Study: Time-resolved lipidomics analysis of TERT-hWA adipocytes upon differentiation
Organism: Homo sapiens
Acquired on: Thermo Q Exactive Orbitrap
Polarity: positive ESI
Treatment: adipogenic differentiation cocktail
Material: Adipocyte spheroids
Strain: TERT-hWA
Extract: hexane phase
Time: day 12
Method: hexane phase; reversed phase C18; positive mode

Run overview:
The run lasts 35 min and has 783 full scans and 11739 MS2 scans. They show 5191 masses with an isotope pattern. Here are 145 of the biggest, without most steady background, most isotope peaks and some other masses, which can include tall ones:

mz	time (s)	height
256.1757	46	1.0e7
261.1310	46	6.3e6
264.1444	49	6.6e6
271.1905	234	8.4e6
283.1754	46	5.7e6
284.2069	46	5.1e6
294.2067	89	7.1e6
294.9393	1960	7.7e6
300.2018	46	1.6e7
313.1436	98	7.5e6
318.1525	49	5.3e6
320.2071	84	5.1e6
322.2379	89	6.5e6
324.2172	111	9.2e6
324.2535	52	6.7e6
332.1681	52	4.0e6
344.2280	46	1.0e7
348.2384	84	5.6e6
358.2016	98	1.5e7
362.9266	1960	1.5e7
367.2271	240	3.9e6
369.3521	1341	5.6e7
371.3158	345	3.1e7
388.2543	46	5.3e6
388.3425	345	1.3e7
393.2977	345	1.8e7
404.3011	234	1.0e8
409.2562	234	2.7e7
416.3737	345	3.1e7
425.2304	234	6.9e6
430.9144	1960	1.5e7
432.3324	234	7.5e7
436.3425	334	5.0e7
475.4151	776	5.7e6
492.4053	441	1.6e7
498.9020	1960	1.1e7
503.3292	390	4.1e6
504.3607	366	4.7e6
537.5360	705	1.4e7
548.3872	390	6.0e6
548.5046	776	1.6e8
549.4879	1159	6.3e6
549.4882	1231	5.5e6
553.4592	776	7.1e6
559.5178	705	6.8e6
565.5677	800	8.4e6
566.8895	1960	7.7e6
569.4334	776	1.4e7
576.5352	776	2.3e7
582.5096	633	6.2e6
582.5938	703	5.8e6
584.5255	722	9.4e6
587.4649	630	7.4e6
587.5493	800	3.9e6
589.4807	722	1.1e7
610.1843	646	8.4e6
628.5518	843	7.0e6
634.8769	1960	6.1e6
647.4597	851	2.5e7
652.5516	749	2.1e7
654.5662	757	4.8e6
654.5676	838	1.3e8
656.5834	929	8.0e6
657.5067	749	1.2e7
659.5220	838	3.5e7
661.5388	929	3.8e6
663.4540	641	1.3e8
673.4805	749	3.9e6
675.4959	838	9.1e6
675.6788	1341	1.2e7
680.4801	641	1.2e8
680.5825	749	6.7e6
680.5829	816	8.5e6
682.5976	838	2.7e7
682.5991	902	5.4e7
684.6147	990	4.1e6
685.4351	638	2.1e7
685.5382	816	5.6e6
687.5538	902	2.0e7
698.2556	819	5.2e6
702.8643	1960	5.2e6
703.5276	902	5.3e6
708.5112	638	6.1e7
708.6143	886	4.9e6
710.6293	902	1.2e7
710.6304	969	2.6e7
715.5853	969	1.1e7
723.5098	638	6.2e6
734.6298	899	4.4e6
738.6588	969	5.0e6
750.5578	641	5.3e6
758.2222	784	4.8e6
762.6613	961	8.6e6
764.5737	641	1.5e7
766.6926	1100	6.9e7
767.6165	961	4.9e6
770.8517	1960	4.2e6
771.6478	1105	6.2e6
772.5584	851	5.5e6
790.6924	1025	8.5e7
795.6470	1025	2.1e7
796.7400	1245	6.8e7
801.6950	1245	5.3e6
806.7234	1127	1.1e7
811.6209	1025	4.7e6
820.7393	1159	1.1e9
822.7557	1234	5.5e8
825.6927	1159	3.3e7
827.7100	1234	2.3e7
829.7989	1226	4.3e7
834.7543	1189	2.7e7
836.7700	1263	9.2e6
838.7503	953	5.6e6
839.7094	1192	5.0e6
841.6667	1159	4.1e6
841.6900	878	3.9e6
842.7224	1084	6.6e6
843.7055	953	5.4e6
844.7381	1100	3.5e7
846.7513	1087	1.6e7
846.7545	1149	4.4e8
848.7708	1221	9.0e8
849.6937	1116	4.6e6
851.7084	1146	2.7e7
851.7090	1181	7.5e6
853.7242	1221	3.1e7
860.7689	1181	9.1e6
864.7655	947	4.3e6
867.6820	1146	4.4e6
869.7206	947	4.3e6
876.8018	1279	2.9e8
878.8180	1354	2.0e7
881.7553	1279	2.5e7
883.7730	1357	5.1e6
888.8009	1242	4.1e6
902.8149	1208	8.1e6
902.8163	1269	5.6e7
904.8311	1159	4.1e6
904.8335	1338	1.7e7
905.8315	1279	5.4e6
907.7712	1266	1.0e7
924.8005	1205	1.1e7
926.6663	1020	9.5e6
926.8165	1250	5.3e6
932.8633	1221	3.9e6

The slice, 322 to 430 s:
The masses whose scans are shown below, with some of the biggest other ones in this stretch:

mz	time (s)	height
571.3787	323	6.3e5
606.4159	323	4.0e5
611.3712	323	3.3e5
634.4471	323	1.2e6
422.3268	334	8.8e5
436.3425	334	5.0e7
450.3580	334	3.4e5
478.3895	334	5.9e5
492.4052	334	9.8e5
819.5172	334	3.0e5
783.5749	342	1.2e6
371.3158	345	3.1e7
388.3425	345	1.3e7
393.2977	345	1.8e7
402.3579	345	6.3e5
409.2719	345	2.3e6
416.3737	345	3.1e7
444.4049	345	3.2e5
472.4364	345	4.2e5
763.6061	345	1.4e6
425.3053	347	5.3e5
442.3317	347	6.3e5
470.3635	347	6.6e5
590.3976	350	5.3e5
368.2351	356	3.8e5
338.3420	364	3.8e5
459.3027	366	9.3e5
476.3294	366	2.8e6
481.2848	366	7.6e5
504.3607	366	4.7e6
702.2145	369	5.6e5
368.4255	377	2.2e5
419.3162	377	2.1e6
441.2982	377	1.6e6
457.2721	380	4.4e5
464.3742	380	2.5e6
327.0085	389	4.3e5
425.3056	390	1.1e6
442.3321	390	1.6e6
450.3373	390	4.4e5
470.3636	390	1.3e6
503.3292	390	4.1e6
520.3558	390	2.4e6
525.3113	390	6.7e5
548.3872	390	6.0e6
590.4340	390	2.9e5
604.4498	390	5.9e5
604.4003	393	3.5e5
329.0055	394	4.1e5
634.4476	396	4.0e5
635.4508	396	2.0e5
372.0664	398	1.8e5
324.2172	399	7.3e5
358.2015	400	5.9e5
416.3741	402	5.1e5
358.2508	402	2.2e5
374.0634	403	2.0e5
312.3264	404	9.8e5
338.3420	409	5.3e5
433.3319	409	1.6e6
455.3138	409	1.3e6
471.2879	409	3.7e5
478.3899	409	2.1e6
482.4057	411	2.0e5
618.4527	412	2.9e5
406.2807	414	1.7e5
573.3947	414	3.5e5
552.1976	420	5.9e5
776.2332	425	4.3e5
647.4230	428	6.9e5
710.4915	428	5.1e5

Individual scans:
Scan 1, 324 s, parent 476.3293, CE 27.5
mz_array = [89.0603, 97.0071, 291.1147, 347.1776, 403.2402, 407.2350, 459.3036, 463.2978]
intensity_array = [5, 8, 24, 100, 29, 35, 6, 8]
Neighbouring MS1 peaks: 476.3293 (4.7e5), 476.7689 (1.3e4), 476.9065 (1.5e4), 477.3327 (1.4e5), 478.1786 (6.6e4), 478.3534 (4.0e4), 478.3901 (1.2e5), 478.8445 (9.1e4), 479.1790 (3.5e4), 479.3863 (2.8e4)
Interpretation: Tentatively bis(2,4-ditert-butylphenyl) hydrogen phosphite, CC(C)(C)c1ccc(OP(O)Oc2ccc(C(C)(C)C)cc2C(C)(C)C)c(C(C)(C)C)c1 (C28H43O3P, [M+NH4]+). Likely class: Benzene and substituted derivatives.
Ranked candidates for C28H43O3P [M+NH4]+: bis(2,4-ditert-butylphenyl) hydrogen phosphite, CC(C)(C)c1ccc(OP(O)Oc2ccc(C(C)(C)C)cc2C(C)(C)C)c(C(C)(C)C)c1: 0.57; not listed: 0.43
Peak formulas, by exact mass: 291.1147 C16H20O3P+; 347.1776 C20H28O3P+; 403.2402 C24H36O3P+ (loss of C4H11N); 459.3036 C28H44O3P+ (loss of NH3)

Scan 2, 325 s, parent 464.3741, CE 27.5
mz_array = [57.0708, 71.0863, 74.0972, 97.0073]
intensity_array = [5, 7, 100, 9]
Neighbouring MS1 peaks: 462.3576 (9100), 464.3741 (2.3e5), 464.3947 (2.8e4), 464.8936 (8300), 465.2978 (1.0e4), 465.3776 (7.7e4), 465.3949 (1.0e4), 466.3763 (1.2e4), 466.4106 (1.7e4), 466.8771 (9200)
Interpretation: Best ion formula, uncertain: C28H50NO4+.
Peak formulas, by exact mass: 57.0708 C4H9+; 71.0863 C5H11+

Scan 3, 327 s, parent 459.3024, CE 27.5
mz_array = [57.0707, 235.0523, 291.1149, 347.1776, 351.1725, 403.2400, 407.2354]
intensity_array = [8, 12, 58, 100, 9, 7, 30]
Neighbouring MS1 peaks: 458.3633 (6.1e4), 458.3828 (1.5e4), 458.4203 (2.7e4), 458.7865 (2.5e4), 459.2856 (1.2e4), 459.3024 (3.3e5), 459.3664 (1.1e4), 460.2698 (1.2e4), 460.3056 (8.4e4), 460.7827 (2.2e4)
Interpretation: Comes out with scan 1, and together they fit one molecule, C28H43O3P, as [M+NH4]+ there and [M+H]+ here. Tentatively bis(2,4-ditert-butylphenyl) hydrogen phosphite, CC(C)(C)c1ccc(OP(O)Oc2ccc(C(C)(C)C)cc2C(C)(C)C)c(C(C)(C)C)c1 (C28H43O3P, [M+H]+).
Ranked candidates for C28H43O3P [M+H]+: bis(2,4-ditert-butylphenyl) hydrogen phosphite, CC(C)(C)c1ccc(OP(O)Oc2ccc(C(C)(C)C)cc2C(C)(C)C)c(C(C)(C)C)c1: 0.60; not listed: 0.40
Peak formulas, by exact mass: 57.0707 C4H9+; 235.0523 C12H12O3P+; 291.1149 C16H20O3P+; 347.1776 C20H28O3P+; 403.2400 C24H36O3P+ (loss of C4H8)

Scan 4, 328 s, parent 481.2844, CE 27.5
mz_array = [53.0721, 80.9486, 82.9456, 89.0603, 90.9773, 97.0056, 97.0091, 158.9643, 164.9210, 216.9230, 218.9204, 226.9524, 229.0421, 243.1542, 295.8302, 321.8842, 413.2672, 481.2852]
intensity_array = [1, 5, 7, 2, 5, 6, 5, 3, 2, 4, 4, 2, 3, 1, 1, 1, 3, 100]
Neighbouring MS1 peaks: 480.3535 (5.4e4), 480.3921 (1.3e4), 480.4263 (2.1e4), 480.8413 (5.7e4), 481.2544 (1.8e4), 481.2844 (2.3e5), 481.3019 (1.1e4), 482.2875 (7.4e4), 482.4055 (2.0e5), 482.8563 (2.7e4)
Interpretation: Elutes with scan 1, and together they fit one molecule, C28H43O3P, as [M+NH4]+ there and [M+Na]+ here. So this ion is probably C28H43NaO3P+.

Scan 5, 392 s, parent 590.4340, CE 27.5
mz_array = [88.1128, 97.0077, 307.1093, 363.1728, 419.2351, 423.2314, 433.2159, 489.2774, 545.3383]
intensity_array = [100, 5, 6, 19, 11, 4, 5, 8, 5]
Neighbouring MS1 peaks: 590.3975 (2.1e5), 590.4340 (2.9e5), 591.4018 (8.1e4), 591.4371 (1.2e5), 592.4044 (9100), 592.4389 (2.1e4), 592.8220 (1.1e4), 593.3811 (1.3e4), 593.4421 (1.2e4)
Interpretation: Tentative formulas, best first: C35H61NO4P+, score 0.33. By mass alone: 88.1128 C5H14N+.

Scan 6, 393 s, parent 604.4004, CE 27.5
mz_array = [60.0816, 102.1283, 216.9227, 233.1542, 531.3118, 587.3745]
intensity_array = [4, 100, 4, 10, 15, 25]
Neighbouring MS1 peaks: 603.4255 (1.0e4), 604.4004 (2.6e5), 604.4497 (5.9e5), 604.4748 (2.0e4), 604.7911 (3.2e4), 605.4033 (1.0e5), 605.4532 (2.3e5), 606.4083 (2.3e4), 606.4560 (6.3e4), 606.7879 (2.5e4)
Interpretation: By mass alone: 102.1283 C6H16N+. The spectrum may be mixed.

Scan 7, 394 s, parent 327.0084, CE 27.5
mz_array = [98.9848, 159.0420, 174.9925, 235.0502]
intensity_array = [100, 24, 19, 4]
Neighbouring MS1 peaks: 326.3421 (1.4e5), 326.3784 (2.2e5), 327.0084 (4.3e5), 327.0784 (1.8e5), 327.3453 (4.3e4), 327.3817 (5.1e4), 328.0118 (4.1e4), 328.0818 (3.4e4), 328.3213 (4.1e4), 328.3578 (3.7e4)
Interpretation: Best ion formula, uncertain: C9H19Cl3O4P+.

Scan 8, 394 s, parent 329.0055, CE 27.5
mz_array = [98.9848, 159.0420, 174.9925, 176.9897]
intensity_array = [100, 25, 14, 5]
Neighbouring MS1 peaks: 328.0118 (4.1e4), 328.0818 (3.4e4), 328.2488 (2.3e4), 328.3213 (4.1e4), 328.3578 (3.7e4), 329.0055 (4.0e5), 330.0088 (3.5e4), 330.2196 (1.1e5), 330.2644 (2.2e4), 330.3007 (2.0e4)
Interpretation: Best ion formula, uncertain: C9H19Cl3O4P+. What was isolated is the M+2 isotope of that ion.

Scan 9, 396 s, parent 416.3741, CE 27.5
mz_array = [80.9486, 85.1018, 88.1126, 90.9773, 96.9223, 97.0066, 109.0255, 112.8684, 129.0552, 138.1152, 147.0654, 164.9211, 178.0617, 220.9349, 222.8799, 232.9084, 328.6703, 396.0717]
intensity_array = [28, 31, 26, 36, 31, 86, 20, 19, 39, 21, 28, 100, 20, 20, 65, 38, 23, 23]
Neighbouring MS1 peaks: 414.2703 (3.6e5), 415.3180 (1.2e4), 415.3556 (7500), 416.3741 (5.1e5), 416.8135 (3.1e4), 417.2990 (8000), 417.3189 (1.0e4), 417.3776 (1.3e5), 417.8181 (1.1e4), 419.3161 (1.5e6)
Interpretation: Best ion formula, uncertain: C24H50NO4+. A better scan would help confirm this. Some main peaks are unassigned, so the spectrum may be mixed.

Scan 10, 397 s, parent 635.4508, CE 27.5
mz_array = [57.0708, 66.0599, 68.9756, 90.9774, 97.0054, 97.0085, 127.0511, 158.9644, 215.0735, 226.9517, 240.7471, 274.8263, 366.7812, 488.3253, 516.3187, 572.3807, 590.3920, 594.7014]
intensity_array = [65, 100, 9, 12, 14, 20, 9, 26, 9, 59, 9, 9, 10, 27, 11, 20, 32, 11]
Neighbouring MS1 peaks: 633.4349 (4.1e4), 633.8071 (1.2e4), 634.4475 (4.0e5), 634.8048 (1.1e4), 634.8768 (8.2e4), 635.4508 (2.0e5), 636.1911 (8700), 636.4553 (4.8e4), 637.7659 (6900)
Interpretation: By mass alone: 127.0511 C5H7N2O2+, 57.0708 C4H9+.

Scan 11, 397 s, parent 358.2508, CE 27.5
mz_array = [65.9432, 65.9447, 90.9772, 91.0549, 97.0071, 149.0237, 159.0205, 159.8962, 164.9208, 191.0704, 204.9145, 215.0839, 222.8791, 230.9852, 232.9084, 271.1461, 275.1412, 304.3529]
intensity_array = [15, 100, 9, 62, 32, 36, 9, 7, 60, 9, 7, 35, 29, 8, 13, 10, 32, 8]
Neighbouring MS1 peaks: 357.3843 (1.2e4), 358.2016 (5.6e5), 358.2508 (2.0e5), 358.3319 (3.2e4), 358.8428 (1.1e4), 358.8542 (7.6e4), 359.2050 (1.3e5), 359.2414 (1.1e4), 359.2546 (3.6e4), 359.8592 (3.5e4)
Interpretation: By mass alone: 91.0549 C7H7+. Commonly read as 91.0549 (benzyl or tropylium), though other structures fit. The spectrum may be mixed.

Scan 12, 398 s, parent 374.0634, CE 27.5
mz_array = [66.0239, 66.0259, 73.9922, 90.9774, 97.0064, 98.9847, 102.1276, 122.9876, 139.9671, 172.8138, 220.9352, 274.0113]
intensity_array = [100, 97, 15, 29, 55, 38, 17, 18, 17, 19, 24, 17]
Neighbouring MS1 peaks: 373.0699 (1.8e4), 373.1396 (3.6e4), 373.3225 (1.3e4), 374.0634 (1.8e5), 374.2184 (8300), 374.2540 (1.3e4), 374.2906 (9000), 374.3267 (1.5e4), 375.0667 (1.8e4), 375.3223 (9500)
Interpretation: Likely inorganic or metal-containing ion. A better scan would help confirm this.

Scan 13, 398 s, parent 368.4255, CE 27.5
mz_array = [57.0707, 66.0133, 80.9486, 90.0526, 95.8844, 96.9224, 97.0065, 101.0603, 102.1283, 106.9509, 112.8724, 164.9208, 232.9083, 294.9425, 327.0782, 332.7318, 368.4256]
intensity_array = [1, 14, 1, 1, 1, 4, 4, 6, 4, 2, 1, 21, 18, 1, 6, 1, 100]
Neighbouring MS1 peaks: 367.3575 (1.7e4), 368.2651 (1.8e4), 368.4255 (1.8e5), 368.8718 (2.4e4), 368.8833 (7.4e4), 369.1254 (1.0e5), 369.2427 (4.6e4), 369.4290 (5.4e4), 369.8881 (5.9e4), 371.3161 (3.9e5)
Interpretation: Best ion formula, uncertain: C25H54N+.

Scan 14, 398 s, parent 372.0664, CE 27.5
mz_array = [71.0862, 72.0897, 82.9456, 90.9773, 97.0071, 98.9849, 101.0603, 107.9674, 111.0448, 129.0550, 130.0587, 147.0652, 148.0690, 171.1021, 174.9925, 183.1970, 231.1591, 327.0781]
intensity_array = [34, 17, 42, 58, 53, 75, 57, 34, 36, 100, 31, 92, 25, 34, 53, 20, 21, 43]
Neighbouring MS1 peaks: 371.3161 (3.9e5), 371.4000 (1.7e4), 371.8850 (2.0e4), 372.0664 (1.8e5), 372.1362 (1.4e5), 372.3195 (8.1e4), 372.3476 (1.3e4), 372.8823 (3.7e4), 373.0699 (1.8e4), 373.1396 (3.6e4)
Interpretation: By mass alone: 111.0448 C6H7O2+, 101.0603 C5H9O2+, 71.0862 C5H11+. The spectrum may be mixed.

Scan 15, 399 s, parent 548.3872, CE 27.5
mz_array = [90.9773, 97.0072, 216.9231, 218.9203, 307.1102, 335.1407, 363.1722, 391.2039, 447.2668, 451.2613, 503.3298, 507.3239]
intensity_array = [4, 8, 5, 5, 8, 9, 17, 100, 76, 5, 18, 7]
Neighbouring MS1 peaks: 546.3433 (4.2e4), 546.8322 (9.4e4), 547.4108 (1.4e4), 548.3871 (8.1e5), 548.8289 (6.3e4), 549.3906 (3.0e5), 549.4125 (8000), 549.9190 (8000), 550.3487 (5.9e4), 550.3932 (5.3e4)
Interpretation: Tentative formulas, best first: C32H55NO4P+, score 0.35. Losses from the precursor: C2H7N to 503.3298.

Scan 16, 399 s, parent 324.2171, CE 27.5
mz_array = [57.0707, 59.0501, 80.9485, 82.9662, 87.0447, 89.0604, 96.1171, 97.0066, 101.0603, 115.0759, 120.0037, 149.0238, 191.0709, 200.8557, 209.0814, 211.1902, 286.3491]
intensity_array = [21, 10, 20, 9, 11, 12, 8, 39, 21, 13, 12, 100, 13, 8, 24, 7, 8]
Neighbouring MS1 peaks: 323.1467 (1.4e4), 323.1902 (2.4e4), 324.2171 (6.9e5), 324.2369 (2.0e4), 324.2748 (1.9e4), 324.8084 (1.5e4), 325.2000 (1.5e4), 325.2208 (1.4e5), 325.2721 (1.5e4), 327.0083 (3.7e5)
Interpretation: Ion C18H30NO4+, likely [M+NH4]+ of C18H26O4; structure open. Likely class: Benzene and substituted derivatives.
Ranked candidates for C18H26O4 [M+NH4]+: 2-O-heptyl 1-O-propyl benzene-1,2-dicarboxylate, CCCCCCCOC(=O)c1ccccc1C(=O)OCCC: 0.16; CCCOC(=O)c1ccccc1C(=O)OC(C(C)C)C(C)C: 0.06; 4-O-heptyl 1-O-propyl benzene-1,4-dicarboxylate, CCCCCCCOC(=O)c1ccc(C(=O)OCCC)cc1: 0.05; 3-O-heptyl 1-O-propyl benzene-1,3-dicarboxylate, CCCCCCCOC(=O)c1cccc(C(=O)OCCC)c1: 0.03; not listed: 0.70
Peak formulas, by exact mass: 57.0707 C4H9+; 59.0501 C3H7O+; 87.0447 C4H7O2+; 101.0603 C5H9O2+; 115.0759 C6H11O2+; 149.0238 C8H5O3+; 209.0814 C11H13O4+

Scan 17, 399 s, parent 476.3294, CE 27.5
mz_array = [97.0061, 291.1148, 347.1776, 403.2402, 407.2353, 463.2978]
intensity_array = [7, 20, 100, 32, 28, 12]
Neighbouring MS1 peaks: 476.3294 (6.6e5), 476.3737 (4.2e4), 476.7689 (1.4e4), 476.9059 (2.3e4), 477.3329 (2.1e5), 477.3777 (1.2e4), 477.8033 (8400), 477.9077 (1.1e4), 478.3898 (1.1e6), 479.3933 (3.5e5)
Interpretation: Tentatively bis(2,4-ditert-butylphenyl) hydrogen phosphite, CC(C)(C)c1ccc(OP(O)Oc2ccc(C(C)(C)C)cc2C(C)(C)C)c(C(C)(C)C)c1 (C28H43O3P, [M+NH4]+).
Ranked candidates for C28H43O3P [M+NH4]+: bis(2,4-ditert-butylphenyl) hydrogen phosphite, CC(C)(C)c1ccc(OP(O)Oc2ccc(C(C)(C)C)cc2C(C)(C)C)c(C(C)(C)C)c1: 0.57; not listed: 0.43
Peak formulas, by exact mass: 97.0061 CH6O3P+; 291.1148 C16H20O3P+; 347.1776 C20H28O3P+; 403.2402 C24H36O3P+ (loss of C4H11N)

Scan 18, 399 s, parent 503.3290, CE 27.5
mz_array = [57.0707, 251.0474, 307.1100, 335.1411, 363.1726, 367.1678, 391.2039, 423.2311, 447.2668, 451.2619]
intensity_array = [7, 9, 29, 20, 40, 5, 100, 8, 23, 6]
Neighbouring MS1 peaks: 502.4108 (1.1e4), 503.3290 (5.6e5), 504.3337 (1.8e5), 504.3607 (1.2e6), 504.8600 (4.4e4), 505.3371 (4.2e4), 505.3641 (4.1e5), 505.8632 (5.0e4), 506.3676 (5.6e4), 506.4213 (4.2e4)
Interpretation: Tentatively bis(2,4-ditert-butylphenyl) ethyl phosphate, CCOP(=O)(Oc1ccc(C(C)(C)C)cc1C(C)(C)C)Oc1ccc(C(C)(C)C)cc1C(C)(C)C (C30H47O4P, [M+H]+).
Ranked candidates for C30H47O4P [M+H]+: bis(2,4-ditert-butylphenyl) ethyl phosphate, CCOP(=O)(Oc1ccc(C(C)(C)C)cc1C(C)(C)C)Oc1ccc(C(C)(C)C)cc1C(C)(C)C: 0.66; not listed: 0.34
Peak formulas, by exact mass: 57.0707 C4H9+; 251.0474 C12H12O4P+; 307.1100 C16H20O4P+; 335.1411 C18H24O4P+; 363.1726 C20H28O4P+; 391.2039 C22H32O4P+; 447.2668 C26H40O4P+ (loss of C4H8)

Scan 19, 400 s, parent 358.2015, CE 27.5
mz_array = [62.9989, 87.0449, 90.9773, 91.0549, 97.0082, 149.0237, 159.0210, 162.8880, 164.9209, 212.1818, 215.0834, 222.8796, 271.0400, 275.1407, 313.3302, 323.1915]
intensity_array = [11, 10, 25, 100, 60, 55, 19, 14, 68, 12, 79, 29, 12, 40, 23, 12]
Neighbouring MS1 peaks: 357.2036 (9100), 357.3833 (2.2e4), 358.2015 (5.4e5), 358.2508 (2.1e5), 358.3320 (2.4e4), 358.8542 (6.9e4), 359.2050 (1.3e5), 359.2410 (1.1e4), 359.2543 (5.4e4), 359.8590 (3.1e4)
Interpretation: Best ion formula, uncertain: C21H28NO4+. A better scan would help confirm this. Some main peaks are unassigned, so the spectrum may be mixed.

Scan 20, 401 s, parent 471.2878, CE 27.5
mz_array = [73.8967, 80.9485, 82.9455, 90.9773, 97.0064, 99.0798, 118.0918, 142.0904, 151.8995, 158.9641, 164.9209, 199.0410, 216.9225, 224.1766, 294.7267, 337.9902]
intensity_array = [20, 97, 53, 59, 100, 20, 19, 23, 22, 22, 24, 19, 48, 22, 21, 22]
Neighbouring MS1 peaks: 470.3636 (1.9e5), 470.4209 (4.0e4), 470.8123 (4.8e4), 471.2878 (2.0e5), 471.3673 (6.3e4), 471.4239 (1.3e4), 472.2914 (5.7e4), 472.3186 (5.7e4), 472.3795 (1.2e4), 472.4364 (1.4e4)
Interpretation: The ion is C27H44KO4+. This ion alone may not settle the call. Some main peaks are unassigned, so the spectrum may be mixed.

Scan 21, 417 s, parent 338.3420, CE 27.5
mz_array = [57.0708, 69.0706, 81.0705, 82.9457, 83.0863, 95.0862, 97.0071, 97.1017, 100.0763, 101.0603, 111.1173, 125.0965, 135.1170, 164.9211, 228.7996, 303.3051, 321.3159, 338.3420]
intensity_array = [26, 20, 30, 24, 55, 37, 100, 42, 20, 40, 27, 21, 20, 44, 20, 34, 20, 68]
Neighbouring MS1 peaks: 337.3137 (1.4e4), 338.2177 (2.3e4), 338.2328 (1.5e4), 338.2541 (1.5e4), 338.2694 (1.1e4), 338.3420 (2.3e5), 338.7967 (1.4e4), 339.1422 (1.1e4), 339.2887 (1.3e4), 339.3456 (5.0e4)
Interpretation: The ion is C22H44NO+.
Peak formulas, by exact mass: 57.0708 C4H9+; 69.0706 C5H9+; 81.0705 C6H9+; 83.0863 C6H11+; 95.0862 C7H11+; 97.1017 C7H13+; 100.0763 C5H10NO+; 111.1173 C8H15+; 125.0965 C8H13O+; 135.1170 C10H15+; 303.3051 C22H39+ (loss of H2O + NH3); 321.3159 C22H41O+ (loss of NH3); 338.3420 C22H44NO+ precursor

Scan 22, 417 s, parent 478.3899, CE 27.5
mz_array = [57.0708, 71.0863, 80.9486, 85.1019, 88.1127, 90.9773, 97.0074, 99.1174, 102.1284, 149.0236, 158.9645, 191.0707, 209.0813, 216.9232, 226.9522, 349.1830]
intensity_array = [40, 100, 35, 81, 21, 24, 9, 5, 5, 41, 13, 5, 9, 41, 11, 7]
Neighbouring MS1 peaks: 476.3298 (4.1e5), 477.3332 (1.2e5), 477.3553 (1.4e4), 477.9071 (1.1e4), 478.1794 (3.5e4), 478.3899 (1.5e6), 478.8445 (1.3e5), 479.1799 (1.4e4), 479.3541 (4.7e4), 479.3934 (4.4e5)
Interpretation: Best ion formula, uncertain: C29H52NO4+.
Peak formulas, by exact mass: 57.0708 C4H9+; 71.0863 C5H11+; 85.1019 C6H13+; 99.1174 C7H15+; 149.0236 C8H5O3+; 191.0707 C11H11O3+; 209.0813 C11H13O4+

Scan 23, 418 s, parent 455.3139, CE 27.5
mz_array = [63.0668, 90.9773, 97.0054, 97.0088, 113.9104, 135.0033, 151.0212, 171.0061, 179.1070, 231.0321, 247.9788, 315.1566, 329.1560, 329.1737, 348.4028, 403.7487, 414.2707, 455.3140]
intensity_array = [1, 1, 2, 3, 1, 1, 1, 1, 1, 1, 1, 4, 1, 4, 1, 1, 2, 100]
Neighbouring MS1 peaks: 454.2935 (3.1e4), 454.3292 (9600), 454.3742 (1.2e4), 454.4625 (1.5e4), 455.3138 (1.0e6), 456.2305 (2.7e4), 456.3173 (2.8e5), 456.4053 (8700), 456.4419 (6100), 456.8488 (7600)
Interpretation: This mass peaks at the same time as that of scan 20, and the two masses fit one molecule, C27H44O4, as [M+K]+ there and [M+Na]+ here. So this ion is probably C27H44NaO4+.

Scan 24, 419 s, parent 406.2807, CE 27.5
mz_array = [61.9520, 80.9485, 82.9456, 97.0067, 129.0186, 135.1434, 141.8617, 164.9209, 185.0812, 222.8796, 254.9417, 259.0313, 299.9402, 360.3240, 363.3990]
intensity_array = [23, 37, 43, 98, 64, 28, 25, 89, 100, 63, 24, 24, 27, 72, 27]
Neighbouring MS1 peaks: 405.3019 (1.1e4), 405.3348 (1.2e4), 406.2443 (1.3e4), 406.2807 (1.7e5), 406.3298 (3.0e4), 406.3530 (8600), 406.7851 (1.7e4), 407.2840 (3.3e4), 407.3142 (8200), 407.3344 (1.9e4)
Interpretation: Best ion formula, uncertain: C20H40NO7+. The call may need more than this one scan. Some main peaks are unassigned, so the spectrum may be mixed.

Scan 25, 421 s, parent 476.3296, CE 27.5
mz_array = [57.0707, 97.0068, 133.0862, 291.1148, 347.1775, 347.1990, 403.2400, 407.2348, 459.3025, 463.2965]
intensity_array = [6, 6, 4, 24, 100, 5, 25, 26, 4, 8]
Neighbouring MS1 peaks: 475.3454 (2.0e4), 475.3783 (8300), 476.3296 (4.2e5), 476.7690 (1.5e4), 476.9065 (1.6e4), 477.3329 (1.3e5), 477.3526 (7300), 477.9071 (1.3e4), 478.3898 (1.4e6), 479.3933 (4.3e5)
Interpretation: Tentatively bis(2,4-ditert-butylphenyl) hydrogen phosphite, CC(C)(C)c1ccc(OP(O)Oc2ccc(C(C)(C)C)cc2C(C)(C)C)c(C(C)(C)C)c1 (C28H43O3P, [M+NH4]+). Likely class: Benzene and substituted derivatives.
Ranked candidates for C28H43O3P [M+NH4]+: bis(2,4-ditert-butylphenyl) hydrogen phosphite, CC(C)(C)c1ccc(OP(O)Oc2ccc(C(C)(C)C)cc2C(C)(C)C)c(C(C)(C)C)c1: 0.56; not listed: 0.44
Peak formulas, by exact mass: 57.0707 C4H9+; 291.1148 C16H20O3P+; 347.1775 C20H28O3P+; 403.2400 C24H36O3P+ (loss of C4H11N); 459.3025 C28H44O3P+ (loss of NH3)

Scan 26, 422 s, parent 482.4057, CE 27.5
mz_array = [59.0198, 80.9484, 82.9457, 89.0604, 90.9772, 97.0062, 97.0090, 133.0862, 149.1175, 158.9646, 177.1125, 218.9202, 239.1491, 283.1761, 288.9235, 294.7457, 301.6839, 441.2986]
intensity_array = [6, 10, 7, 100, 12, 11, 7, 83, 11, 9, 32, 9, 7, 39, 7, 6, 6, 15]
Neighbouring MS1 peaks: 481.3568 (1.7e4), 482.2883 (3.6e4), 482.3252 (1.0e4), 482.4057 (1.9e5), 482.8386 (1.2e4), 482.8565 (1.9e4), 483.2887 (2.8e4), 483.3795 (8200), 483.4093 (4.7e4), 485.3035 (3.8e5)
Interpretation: Ion C25H56NO7+, likely [M+NH4]+ of C25H52O7; structure open. A better scan would help confirm this.
Ranked candidates for C25H52O7 [M+NH4]+: CCCCCCCCCCCCCOCCOCCOCCOCCOCCOCCO: 0.27; CCCCCCCCCCCC(C)OCCOCCOCCOCCOCCOCCO (in silico): 0.04; not listed: 0.69
Peak formulas, by exact mass: 149.1175 C7H17O3+; 239.1491 C10H23O6+; 283.1761 C12H27O7+

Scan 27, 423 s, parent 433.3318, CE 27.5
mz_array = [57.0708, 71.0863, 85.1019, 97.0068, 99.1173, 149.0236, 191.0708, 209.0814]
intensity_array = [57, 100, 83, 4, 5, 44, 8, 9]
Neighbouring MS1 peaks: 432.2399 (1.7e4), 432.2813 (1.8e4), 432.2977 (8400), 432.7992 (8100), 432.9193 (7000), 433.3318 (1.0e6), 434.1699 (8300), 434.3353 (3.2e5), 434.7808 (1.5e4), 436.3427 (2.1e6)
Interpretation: This mass peaks at the same time as that of scan 20, and together they fit one molecule, C27H44O4, as [M+K]+ there and [M+H]+ here. The ion is then C27H45O4+.
Ranked candidates for C27H44O4 [M+H]+: CC(C)CCCCCCCOC(=O)c1ccccc1C(=O)OCCCCCCC(C)C: 0.14; 2-O-decyl 1-O-nonyl benzene-1,2-dicarboxylate, CCCCCCCCCCOC(=O)c1ccccc1C(=O)OCCCCCCCCC: 0.09; not listed: 0.77
Peak formulas, by exact mass: 57.0708 C4H9+; 71.0863 C5H11+; 85.1019 C6H13+; 99.1173 C7H15+; 149.0236 C8H5O3+; 191.0708 C11H11O3+; 209.0814 C11H13O4+

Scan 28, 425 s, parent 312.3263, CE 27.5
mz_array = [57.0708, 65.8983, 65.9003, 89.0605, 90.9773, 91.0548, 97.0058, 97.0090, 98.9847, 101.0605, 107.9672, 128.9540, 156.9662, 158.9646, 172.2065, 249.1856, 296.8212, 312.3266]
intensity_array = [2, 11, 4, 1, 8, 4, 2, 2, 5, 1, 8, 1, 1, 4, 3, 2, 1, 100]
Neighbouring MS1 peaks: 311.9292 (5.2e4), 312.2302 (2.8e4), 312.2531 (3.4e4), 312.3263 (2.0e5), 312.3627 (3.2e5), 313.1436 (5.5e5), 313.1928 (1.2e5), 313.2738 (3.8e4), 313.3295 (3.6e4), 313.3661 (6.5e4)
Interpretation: By mass alone: 172.2065 C11H26N+, 101.0605 C5H9O2+, 91.0548 C7H7+, 89.0605 C4H9O2+, 57.0708 C4H9+. Commonly read as 91.0548 (benzyl or tropylium), though other structures fit. The spectrum may be mixed.

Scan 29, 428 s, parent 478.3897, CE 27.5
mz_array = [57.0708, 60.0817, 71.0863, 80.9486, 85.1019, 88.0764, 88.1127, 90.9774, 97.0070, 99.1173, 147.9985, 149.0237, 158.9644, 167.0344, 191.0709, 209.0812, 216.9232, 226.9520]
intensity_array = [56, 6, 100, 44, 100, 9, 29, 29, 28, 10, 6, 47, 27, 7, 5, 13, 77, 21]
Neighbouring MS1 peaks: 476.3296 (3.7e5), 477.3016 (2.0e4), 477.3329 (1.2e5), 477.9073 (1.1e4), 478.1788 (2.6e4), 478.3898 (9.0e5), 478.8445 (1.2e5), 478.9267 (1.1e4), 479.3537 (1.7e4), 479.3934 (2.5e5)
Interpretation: Best ion formula, uncertain: C29H52NO4+.
Peak formulas, by exact mass: 57.0708 C4H9+; 71.0863 C5H11+; 85.1019 C6H13+; 99.1173 C7H15+; 149.0237 C8H5O3+; 167.0344 C8H7O4+; 191.0709 C11H11O3+; 209.0812 C11H13O4+

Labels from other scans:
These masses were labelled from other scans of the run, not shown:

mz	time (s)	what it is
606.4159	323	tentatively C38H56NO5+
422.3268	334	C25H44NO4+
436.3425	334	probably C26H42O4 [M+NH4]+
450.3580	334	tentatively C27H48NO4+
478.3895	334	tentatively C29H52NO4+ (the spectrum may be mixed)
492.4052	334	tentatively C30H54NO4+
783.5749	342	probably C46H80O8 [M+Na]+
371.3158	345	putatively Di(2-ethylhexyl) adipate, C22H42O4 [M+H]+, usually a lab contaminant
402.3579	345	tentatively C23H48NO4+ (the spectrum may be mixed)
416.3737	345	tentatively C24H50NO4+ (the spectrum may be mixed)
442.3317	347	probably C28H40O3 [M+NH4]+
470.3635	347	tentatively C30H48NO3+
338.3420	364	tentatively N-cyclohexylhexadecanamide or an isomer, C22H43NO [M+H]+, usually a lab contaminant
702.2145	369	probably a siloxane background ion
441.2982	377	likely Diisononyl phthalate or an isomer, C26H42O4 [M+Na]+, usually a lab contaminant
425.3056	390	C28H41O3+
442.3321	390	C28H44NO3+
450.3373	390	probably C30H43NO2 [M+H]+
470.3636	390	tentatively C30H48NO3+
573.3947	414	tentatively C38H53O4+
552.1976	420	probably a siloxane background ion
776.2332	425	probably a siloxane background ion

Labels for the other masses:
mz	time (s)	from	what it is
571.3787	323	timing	probably [M+H-H2O]+ of the molecule that gives 606.4159 (tentatively C38H52O5)
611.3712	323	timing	probably [M+Na]+ of the molecule that gives 606.4159 (tentatively C38H52O5)
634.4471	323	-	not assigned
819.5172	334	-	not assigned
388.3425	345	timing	probably [M+NH4]+ of the molecule that gives 371.3158 (putatively Di(2-ethylhexyl) adipate), usually a lab contaminant
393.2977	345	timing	probably [M+Na]+ of the molecule that gives 371.3158 (putatively Di(2-ethylhexyl) adipate), usually a lab contaminant
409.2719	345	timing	probably [M+K]+ of the molecule that gives 371.3158 (putatively Di(2-ethylhexyl) adipate), usually a lab contaminant
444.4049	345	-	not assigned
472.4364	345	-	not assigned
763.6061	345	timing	probably [2M+Na]+ of the molecule that gives 371.3158 (putatively Di(2-ethylhexyl) adipate), usually a lab contaminant
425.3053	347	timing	probably [M+H]+ of the molecule that gives 442.3317 (C28H40O3)
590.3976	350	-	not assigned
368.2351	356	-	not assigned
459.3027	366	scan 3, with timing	probably [M+H]+ of the molecule that gives 476.3294 (C28H43O3P), usually a lab contaminant
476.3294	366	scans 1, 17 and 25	tentatively bis(2,4-ditert-butylphenyl) hydrogen phosphite, C28H43O3P [M+NH4]+, usually a lab contaminant
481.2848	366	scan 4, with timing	probably [M+Na]+ of the molecule that gives 476.3294 (C28H43O3P), usually a lab contaminant
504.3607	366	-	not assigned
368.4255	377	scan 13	tentatively C25H54N+
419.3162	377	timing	probably [M+H]+ of the molecule that gives 441.2982 (likely Diisononyl phthalate or an isomer), usually a lab contaminant
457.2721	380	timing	probably [M+K]+ of the molecule that gives 441.2982 (likely Diisononyl phthalate or an isomer), usually a lab contaminant
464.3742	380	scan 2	tentatively C28H50NO4+
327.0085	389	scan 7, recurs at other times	tentatively C9H19Cl3O4P+ (perhaps background, or a peak's tail)
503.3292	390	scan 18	tentatively bis(2,4-ditert-butylphenyl) ethyl phosphate, C30H47O4P [M+H]+, usually a lab contaminant
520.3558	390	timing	probably [M+NH4]+ of the molecule that gives 503.3292 (tentatively bis(2,4-ditert-butylphenyl) ethyl phosphate), usually a lab contaminant
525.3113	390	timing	probably [M+Na]+ of the molecule that gives 503.3292 (tentatively bis(2,4-ditert-butylphenyl) ethyl phosphate), usually a lab contaminant
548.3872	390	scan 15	not assigned
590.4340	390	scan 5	not assigned
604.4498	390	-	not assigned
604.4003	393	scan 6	not assigned
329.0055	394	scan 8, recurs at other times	perhaps an isotope peak of C9H19Cl3O4P+ (perhaps background, or a peak's tail)
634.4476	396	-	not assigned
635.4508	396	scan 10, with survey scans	probably an isotope peak of 634.4476
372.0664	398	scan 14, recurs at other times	not assigned (perhaps background, or a peak's tail)
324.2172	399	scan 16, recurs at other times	probably C18H26O4 [M+NH4]+ (perhaps background, or a peak's tail)
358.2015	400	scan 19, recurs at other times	tentatively C21H28NO4+ (the spectrum may be mixed) (perhaps background, or a peak's tail)
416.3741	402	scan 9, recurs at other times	tentatively C24H50NO4+ (the spectrum may be mixed) (perhaps background, or a peak's tail)
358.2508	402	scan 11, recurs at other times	not assigned (perhaps background, or a peak's tail)
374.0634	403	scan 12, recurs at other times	probably an inorganic or metal-containing ion (perhaps background, or a peak's tail)
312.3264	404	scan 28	not assigned
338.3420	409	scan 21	C22H44NO+
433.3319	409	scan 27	probably C27H44O4 [M+H]+
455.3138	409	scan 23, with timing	probably [M+Na]+ of the molecule that gives 433.3319 (C27H44O4)
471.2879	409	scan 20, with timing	probably [M+K]+ of the molecule that gives 433.3319 (C27H44O4)
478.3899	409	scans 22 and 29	tentatively C29H52NO4+
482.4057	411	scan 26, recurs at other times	probably C25H52O7 [M+NH4]+ (perhaps background, or a peak's tail)
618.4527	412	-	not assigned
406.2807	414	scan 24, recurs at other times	tentatively C20H40NO7+ (the spectrum may be mixed) (perhaps background, or a peak's tail)
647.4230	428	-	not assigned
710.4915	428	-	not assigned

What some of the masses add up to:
- At 323 s, 3 masses probably come from one molecule, C38H52O5: 606.4159 [M+NH4]+, 611.3712 [M+Na]+ and 571.3787 [M+H-H2O]+.
- At 345 s, 5 masses probably come from one molecule, putatively Di(2-ethylhexyl) adipate (C22H42O4), usually a lab contaminant: 371.3158 [M+H]+, 393.2977 [M+Na]+, 388.3425 [M+NH4]+, 409.2719 [M+K]+ and 763.6061 [2M+Na]+.
- At 347 s, 2 masses probably come from one molecule, C28H40O3: 442.3317 [M+NH4]+ and 425.3053 [M+H]+.
- At 366 s, 3 masses probably come from one molecule, tentatively bis(2,4-ditert-butylphenyl) hydrogen phosphite (C28H43O3P), usually a lab contaminant: 476.3294 [M+NH4]+, 459.3027 [M+H]+ and 481.2848 [M+Na]+.
- At 377 s, 3 masses probably come from one molecule, likely Diisononyl phthalate or an isomer (C26H42O4), usually a lab contaminant: 441.2982 [M+Na]+, 419.3162 [M+H]+ and 457.2721 [M+K]+.
- At 390 s, 3 masses probably come from one molecule, tentatively bis(2,4-ditert-butylphenyl) ethyl phosphate (C30H47O4P), usually a lab contaminant: 503.3292 [M+H]+, 525.3113 [M+Na]+ and 520.3558 [M+NH4]+.
- At 409 s, 3 masses probably come from one molecule, C27H44O4: 433.3319 [M+H]+, 455.3138 [M+Na]+ and 471.2879 [M+K]+.